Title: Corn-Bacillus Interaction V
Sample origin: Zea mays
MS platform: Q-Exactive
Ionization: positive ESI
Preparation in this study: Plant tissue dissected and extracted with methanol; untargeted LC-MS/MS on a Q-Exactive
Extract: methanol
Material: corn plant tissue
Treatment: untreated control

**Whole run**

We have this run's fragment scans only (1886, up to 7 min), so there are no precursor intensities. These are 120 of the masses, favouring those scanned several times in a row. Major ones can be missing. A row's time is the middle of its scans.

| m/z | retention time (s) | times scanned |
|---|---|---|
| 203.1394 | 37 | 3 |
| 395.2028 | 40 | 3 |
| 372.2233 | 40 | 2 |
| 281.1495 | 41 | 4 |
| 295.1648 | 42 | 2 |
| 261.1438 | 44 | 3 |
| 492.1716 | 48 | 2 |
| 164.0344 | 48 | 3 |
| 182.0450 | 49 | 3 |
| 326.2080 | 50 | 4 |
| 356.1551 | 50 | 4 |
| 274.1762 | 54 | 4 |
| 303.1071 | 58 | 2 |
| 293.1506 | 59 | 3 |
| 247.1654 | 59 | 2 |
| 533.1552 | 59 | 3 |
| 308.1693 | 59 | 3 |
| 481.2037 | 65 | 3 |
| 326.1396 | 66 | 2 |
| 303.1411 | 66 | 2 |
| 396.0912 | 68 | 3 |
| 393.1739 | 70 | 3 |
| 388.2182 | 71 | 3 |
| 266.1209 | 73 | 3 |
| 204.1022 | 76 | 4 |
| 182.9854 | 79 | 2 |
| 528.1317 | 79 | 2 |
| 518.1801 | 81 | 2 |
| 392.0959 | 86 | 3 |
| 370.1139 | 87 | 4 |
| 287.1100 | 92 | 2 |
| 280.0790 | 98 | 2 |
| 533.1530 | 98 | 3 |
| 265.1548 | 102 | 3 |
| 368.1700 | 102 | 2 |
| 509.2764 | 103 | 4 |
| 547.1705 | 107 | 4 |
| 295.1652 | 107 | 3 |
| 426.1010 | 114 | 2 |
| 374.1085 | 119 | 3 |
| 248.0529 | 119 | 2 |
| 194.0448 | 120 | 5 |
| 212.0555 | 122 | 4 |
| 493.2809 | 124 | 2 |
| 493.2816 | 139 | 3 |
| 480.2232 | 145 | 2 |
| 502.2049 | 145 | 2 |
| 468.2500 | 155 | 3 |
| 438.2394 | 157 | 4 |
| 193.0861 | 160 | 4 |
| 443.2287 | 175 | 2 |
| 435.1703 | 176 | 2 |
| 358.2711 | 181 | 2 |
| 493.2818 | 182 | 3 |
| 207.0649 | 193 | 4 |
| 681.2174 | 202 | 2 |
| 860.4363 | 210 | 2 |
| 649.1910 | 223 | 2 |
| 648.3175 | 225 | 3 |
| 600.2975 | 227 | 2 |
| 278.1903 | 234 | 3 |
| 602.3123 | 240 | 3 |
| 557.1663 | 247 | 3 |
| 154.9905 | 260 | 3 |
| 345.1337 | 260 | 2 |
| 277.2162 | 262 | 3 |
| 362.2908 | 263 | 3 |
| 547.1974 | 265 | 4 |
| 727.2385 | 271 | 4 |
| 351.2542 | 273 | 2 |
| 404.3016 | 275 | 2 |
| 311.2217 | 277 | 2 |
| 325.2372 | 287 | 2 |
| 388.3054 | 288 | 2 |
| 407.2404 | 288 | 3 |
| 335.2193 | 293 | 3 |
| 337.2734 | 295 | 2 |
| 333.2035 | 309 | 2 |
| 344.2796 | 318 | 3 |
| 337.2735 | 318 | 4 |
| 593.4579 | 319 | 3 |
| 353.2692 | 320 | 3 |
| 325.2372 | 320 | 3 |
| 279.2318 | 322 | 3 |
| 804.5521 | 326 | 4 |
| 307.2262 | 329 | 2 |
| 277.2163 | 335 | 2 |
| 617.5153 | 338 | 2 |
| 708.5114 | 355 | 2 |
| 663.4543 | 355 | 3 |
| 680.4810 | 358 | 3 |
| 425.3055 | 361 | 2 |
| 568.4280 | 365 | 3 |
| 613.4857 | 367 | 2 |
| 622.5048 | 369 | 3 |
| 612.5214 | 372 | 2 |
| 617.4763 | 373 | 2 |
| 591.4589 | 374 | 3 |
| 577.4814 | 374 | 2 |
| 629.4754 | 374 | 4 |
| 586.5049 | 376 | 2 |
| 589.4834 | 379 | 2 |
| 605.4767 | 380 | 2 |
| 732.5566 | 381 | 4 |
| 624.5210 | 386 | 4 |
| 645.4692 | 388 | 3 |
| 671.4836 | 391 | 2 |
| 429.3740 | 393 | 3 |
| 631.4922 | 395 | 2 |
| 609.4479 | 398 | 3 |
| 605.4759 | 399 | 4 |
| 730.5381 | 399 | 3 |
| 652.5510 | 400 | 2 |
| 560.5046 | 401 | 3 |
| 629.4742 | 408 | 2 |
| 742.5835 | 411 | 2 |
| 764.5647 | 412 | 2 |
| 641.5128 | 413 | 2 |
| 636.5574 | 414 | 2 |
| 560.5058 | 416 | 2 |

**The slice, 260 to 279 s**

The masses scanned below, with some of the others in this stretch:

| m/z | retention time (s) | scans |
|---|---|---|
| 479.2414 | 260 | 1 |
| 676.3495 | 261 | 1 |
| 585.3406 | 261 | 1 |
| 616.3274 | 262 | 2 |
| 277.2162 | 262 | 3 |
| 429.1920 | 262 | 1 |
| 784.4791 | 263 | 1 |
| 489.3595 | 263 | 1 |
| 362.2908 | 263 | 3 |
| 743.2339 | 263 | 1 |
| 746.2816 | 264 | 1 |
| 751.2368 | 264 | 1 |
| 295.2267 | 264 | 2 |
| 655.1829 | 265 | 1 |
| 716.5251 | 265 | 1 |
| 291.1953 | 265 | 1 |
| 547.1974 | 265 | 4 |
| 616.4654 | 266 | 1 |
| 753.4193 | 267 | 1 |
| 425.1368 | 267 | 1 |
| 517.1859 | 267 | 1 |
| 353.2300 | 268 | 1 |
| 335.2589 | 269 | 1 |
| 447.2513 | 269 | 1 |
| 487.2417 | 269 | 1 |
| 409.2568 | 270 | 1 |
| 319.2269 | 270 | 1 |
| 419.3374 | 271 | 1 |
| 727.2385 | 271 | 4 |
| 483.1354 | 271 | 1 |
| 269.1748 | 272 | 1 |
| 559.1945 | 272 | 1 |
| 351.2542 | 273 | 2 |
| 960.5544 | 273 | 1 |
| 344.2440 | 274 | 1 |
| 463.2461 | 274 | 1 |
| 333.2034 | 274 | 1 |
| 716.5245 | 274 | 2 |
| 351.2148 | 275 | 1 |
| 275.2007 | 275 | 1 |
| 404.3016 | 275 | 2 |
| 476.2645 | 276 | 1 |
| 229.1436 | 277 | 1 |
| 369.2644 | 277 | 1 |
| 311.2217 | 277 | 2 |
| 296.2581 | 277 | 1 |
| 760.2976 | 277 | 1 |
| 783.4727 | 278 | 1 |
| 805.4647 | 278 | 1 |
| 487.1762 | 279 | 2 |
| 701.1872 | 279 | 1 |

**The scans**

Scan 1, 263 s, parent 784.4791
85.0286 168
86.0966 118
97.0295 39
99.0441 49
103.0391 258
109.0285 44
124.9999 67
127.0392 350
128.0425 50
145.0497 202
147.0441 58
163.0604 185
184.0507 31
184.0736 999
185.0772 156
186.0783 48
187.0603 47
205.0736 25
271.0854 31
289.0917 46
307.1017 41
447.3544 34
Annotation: Low-mass fragments fit 103.0391 C4H7O3+, 86.0966 C5H12N+, 85.0286 C4H5O2+.

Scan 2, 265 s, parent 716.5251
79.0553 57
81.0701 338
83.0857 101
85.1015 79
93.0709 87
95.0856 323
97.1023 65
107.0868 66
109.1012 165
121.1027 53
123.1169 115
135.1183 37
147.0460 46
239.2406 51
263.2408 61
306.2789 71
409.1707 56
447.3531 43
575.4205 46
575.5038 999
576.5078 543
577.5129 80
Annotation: PE 34:2, C39H74NO8P, [M+H]+; phosphatidylethanolamine by its class-specific fragments. Sum composition; the individual chains are not resolved.
Peaks: 575.5038: C37H67O4+ | 306.2789: C20H36NO+ | 123.1169: C9H15+ | 109.1012: C8H13+ | 97.1023: C7H13+ | 95.0856: C7H11+ | 93.0709: C7H9+ | 85.1015: C6H13+ | 83.0857: C6H11+ | 81.0701: C6H9+

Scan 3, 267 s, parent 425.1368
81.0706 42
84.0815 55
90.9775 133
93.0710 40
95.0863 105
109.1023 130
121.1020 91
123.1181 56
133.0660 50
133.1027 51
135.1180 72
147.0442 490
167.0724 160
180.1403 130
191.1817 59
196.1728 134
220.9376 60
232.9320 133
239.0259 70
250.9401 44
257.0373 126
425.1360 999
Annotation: Low-mass fragments fit 121.1020 C9H13+, 95.0863 C7H11+, 84.0815 C5H10N+, 81.0706 C6H9+.

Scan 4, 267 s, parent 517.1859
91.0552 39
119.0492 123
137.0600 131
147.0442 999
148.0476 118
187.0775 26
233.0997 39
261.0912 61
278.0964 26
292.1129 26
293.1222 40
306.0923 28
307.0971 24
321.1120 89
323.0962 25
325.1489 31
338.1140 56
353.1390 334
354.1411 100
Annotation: Tentative composition C30H29O8+. Estimated probability 0.83.
Peaks: 353.1390: C21H21O5+ | 321.1120: C20H17O4+ | 261.0912: C18H13O2+ | 147.0442: C9H7O2+ | 137.0600: C8H9O2+ | 119.0492: C8H7O+

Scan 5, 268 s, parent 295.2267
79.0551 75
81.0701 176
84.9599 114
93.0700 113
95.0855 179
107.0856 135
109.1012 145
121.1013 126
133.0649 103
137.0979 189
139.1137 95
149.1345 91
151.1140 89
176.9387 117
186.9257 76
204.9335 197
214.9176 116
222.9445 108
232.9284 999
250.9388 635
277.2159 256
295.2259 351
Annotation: Tentative composition C18H31O3+. Much of the strong signal is not assigned to this ion.

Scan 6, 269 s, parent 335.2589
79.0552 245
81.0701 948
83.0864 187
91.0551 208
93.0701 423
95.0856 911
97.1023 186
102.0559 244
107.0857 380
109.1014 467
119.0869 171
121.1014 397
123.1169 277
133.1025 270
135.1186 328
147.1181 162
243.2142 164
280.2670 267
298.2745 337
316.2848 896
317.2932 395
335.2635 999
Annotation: Low-mass fragments fit 123.1169 C9H15+, 121.1014 C9H13+, 109.1014 C8H13+, 107.0857 C8H11+, 102.0559 C4H8NO2+, 95.0856 C7H11+, 93.0701 C7H9+, 91.0551 C7H7+, 83.0864 C6H11+, 81.0701 C6H9+, 79.0552 C6H7+.

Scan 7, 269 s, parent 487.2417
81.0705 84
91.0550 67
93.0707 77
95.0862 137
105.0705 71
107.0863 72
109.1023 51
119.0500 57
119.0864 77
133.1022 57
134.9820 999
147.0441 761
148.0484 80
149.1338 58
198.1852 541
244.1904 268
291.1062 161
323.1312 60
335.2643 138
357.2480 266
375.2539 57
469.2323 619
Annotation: Neutral losses: H2O to 469.2323. Low-mass fragments fit 133.1022 C10H13+, 119.0864 C9H11+, 107.0863 C8H11+, 105.0705 C8H9+, 95.0862 C7H11+, 93.0707 C7H9+, 91.0550 C7H7+, 81.0705 C6H9+.

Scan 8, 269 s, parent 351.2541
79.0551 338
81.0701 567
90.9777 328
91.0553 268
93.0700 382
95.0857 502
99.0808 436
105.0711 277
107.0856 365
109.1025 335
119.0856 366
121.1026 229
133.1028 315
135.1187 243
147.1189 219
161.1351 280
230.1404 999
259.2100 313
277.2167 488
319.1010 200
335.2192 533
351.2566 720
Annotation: Tentative composition C21H35O4+. A better scan would help confirm this.

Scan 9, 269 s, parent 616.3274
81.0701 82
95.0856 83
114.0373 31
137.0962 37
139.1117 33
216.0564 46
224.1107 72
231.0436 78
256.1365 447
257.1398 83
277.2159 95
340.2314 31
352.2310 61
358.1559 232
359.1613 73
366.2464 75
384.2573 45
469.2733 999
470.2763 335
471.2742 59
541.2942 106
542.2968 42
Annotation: Neutral losses: C2H5NO2 to 541.2942. Low-mass fragments fit 95.0856 C7H11+, 81.0701 C6H9+.

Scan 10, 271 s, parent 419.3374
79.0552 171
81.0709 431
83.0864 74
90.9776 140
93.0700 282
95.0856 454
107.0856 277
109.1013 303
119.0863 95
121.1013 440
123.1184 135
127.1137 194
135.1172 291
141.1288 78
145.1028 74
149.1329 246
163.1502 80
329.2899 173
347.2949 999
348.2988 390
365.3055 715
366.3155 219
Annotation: Neutral losses: 3 H2O to 365.3055. Tentative formulas, best first: C23H47O6+ 0.51. If right, neutral C23H46O6, [M+H]+. If C23H47O6+: fragments: 365.3055 C23H41O3+, 347.2949 C23H39O2+, 149.1329 C11H17+, 135.1172 C10H15+, 121.1013 C9H13+, 119.0863 C9H11+, 109.1013 C8H13+, 107.0856 C8H11+, 95.0856 C7H11+, 93.0700 C7H9+, 83.0864 C6H11+, 81.0709 C6H9+, 79.0552 C6H7+.

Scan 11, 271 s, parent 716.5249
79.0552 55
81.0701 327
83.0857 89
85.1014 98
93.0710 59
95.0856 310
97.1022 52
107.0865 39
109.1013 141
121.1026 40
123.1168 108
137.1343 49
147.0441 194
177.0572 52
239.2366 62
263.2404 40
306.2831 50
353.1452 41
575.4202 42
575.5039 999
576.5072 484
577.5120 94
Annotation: Fragments are those of a phosphatidylethanolamine. Mass fits PE 34:2, C39H74NO8P, as [M+H]+.
Peaks: 575.5039: C37H67O4+ | 239.2366: C16H31O+ | 147.0441: C9H7O2+ | 123.1168: C9H15+ | 109.1013: C8H13+ | 97.1022: C7H13+ | 95.0856: C7H11+ | 93.0710: C7H9+ | 85.1014: C6H13+ | 83.0857: C6H11+ | 81.0701: C6H9+ | 79.0552: C6H7+

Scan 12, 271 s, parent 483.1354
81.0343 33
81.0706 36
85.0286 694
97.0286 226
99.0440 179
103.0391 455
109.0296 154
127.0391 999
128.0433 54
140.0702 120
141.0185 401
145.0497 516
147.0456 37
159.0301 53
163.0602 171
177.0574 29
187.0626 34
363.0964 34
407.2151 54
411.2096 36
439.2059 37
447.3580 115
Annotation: Tentative composition C18H27O15+. Estimated probability 0.75.
Peaks: 163.0602: C6H11O5+ | 145.0497: C6H9O4+ | 141.0185: C6H5O4+ | 127.0391: C6H7O3+ | 103.0391: C4H7O3+ | 99.0440: C5H7O2+ | 97.0286: C5H5O2+ | 85.0286: C4H5O2+

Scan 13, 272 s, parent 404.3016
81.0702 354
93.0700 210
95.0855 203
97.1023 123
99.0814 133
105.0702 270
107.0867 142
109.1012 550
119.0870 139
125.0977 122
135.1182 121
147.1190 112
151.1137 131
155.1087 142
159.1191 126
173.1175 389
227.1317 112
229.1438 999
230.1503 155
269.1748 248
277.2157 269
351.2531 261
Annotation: Ion C21H42NO6+, likely [M+NH4]+ of C21H38O6; structure open. Estimated probability 0.93.
Peaks: 351.2531: C21H35O4+ (2 H2O + NH3 lost) | 277.2157: C18H29O2+ | 229.1438: C12H21O4+ | 173.1175: C9H17O3+ | 109.1012: C8H13+ | 105.0702: C8H9+ | 99.0814: C6H11O+ | 95.0855: C7H11+ | 93.0700: C7H9+ | 81.0702: C6H9+

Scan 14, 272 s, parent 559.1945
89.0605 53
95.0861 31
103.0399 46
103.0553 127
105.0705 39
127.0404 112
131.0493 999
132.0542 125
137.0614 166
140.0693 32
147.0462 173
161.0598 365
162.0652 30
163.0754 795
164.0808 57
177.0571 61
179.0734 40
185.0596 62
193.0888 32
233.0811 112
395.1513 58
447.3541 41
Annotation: Low-mass fragments fit 103.0553 C8H7+, 89.0605 C4H9O2+.

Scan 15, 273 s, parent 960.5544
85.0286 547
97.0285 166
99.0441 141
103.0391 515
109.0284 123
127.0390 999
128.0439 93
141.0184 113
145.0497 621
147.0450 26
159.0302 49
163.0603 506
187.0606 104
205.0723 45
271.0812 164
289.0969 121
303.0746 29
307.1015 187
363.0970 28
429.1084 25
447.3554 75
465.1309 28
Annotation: Tentative composition C48H82NO18+. Estimated probability 0.59.
Peaks: 307.1015: C12H19O9+ | 271.0812: C12H15O7+ | 187.0606: C8H11O5+ | 163.0603: C6H11O5+ | 145.0497: C6H9O4+ | 141.0184: C6H5O4+ | 127.0390: C6H7O3+ | 109.0284: C6H5O2+ | 103.0391: C4H7O3+ | 99.0441: C5H7O2+ | 97.0285: C5H5O2+ | 85.0286: C4H5O2+

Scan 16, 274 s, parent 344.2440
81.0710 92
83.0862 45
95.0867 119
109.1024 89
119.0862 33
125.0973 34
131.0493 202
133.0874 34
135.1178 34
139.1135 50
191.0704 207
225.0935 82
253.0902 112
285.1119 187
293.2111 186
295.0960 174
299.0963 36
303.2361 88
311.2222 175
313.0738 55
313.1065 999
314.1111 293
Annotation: Composition C18H34NO5+; not identified further. A better scan would help confirm this. Much of the strong signal is not assigned to this ion.

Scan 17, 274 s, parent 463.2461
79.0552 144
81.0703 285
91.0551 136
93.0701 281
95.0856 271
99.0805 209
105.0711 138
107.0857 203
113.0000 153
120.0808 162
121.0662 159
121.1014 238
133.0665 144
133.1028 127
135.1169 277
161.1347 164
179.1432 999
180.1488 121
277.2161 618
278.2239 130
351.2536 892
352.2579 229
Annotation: Low-mass fragments fit 135.1169 C10H15+, 121.1014 C9H13+, 120.0808 C8H10N+, 107.0857 C8H11+, 95.0856 C7H11+, 93.0701 C7H9+, 91.0551 C7H7+, 81.0703 C6H9+, 79.0552 C6H7+.

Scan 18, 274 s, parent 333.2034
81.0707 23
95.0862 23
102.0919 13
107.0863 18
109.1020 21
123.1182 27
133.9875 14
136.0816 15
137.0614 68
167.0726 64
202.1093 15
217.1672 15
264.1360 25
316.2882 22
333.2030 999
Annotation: Tentative composition C18H30NaO4+. A better scan would help confirm this.

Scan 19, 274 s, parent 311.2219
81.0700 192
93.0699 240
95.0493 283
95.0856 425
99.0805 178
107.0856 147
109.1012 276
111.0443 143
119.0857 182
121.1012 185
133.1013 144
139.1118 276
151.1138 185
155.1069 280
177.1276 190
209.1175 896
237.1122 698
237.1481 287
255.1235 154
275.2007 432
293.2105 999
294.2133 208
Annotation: Composition C18H31O4+; not identified further. Estimated probability 1.00. Class: Fatty Acyls.
Peaks: 293.2105: C18H29O3+ (H2O lost) | 275.2007: C18H27O2+ (2 H2O lost) | 237.1481: C14H21O3+ (C4H10O lost) | 209.1175: C12H17O3+ | 177.1276: C12H17O+ | 155.1069: C9H15O2+ | 139.1118: C9H15O+ | 133.1013: C10H13+ | 121.1012: C9H13+ | 119.0857: C9H11+ | 111.0443: C6H7O2+ | 109.1012: C8H13+ | 107.0856: C8H11+ | 99.0805: C6H11O+ | 95.0856: C7H11+ | 95.0493: C6H7O+ | 93.0699: C7H9+ | 81.0700: C6H9+

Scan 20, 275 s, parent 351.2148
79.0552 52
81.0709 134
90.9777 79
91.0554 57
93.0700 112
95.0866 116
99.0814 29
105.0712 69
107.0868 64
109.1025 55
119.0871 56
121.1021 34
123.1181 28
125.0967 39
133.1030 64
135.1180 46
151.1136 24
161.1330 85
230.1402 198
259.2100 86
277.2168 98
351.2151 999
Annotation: Tentative composition C20H31O5+. This ion alone may not settle the call.

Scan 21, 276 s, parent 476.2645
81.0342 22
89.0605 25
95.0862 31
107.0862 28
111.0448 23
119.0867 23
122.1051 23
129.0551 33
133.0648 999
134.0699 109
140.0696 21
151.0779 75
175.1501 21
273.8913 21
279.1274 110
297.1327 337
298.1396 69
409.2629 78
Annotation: Tentative composition C26H38NO7+. Estimated probability 0.52.
Peaks: 297.1327: C15H21O6+ | 133.0648: C9H9O+

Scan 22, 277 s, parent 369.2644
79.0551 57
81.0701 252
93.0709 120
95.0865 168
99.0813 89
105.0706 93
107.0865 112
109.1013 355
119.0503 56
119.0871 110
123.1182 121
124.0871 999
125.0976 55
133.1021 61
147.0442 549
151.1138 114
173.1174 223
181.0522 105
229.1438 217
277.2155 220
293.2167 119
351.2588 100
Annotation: Tentative composition C21H37O5+. This ion alone may not settle the call. Estimated probability 0.56.
Peaks: 277.2155: C18H29O2+ (C3H8O3 lost) | 229.1438: C12H21O4+ | 173.1174: C9H17O3+ | 147.0442: C9H7O2+ | 133.1021: C10H13+ | 109.1013: C8H13+ | 107.0865: C8H11+ | 105.0706: C8H9+ | 99.0813: C6H11O+ | 95.0865: C7H11+ | 93.0709: C7H9+ | 81.0701: C6H9+ | 79.0551: C6H7+

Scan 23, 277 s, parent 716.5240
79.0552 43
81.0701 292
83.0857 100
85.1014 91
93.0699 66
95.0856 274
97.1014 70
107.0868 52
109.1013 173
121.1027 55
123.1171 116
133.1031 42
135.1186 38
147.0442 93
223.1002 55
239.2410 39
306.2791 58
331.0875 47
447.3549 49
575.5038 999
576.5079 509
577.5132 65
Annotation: Lipid: PE 34:2 (C39H74NO8P, [M+H]+). Only the total of carbons and double bonds is known.
Peaks: 575.5038: C37H67O4+ | 306.2791: C20H36NO+ | 147.0442: C9H7O2+ | 123.1171: C9H15+ | 109.1013: C8H13+ | 97.1014: C7H13+ | 95.0856: C7H11+ | 93.0699: C7H9+ | 85.1014: C6H13+ | 83.0857: C6H11+ | 81.0701: C6H9+ | 79.0552: C6H7+

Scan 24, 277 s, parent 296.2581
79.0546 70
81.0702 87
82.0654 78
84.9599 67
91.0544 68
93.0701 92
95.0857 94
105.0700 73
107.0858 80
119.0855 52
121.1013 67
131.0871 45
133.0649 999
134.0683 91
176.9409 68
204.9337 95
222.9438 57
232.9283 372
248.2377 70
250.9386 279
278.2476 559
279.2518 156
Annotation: A weak lead: SPB 18:3;O2, C18H33NO2, [M+H]+. Estimated probability 0.51.
Peaks: 278.2476: C18H32NO+ (H2O lost) | 248.2377: C17H30N+ (CH4O2 lost) | 133.0649: C9H9O+ | 121.1013: C9H13+ | 119.0855: C9H11+ | 107.0858: C8H11+ | 105.0700: C8H9+ | 95.0857: C7H11+ | 93.0701: C7H9+ | 91.0544: C7H7+ | 82.0654: C5H8N+ | 81.0702: C6H9+ | 79.0546: C6H7+

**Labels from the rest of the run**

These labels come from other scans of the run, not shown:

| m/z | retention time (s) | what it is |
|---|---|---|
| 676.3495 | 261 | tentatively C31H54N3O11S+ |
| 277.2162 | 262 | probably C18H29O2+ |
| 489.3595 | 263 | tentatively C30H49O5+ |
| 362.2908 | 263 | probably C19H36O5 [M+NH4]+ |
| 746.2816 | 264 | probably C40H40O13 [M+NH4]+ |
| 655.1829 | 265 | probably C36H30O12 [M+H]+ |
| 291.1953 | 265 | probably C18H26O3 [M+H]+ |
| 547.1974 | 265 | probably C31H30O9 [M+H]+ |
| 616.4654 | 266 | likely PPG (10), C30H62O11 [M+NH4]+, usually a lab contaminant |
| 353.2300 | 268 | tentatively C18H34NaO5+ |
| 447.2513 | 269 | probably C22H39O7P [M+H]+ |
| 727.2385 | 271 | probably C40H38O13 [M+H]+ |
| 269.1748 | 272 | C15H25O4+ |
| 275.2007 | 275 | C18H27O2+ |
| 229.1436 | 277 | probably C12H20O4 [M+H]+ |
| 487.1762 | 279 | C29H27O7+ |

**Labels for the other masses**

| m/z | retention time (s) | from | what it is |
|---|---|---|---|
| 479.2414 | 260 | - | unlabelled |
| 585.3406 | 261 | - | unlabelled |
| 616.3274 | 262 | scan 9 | unlabelled |
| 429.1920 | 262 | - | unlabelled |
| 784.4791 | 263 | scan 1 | unlabelled |
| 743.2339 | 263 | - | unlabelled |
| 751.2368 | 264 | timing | probably [M+Na]+ of the molecule that gives 746.2816 (C40H40O13) |
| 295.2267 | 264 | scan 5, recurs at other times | tentatively C18H31O3+ (the spectrum may be mixed) (perhaps background, or a peak's tail) |
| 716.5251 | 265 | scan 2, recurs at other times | PE 34:2, C39H74NO8P [M+H]+ (perhaps background, or a peak's tail) |
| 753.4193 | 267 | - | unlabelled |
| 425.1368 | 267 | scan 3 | unlabelled |
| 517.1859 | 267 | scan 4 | tentatively C30H29O8+ |
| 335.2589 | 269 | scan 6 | unlabelled |
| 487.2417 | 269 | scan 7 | unlabelled |
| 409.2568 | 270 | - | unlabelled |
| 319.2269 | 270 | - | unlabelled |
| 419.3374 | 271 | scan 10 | unlabelled |
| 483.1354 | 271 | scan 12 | tentatively C18H27O15+ |
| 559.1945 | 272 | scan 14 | unlabelled |
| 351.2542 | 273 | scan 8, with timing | probably [M+H-2H2O]+ of the molecule that gives 404.3016 (C21H38O6) |
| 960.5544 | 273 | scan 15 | tentatively C48H82NO18+ |
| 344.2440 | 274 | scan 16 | probably C18H34NO5+ (the spectrum may be mixed) |
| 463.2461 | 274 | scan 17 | unlabelled |
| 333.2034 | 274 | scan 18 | tentatively C18H30NaO4+ |
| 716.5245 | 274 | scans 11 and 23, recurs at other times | PE 34:2, C39H74NO8P [M+H]+ (perhaps background, or a peak's tail) |
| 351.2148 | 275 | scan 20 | tentatively C20H31O5+ |
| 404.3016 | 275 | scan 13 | probably C21H38O6 [M+NH4]+ |
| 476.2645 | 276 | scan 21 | tentatively C26H38NO7+ |
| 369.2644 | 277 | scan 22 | tentatively C21H37O5+ |
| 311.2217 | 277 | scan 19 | C18H31O4+ |
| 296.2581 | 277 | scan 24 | tentatively SPB 18:3;O2, C18H33NO2 [M+H]+ |
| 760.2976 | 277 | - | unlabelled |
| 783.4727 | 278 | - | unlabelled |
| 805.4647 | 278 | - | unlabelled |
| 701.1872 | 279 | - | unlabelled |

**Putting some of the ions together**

- At 264 s, 2 masses probably come from one molecule, C40H40O13: 746.2816 [M+NH4]+ and 751.2368 [M+Na]+.
- At 275 s, 2 masses probably come from one molecule, C21H38O6: 404.3016 [M+NH4]+ and 351.2542 [M+H-2H2O]+.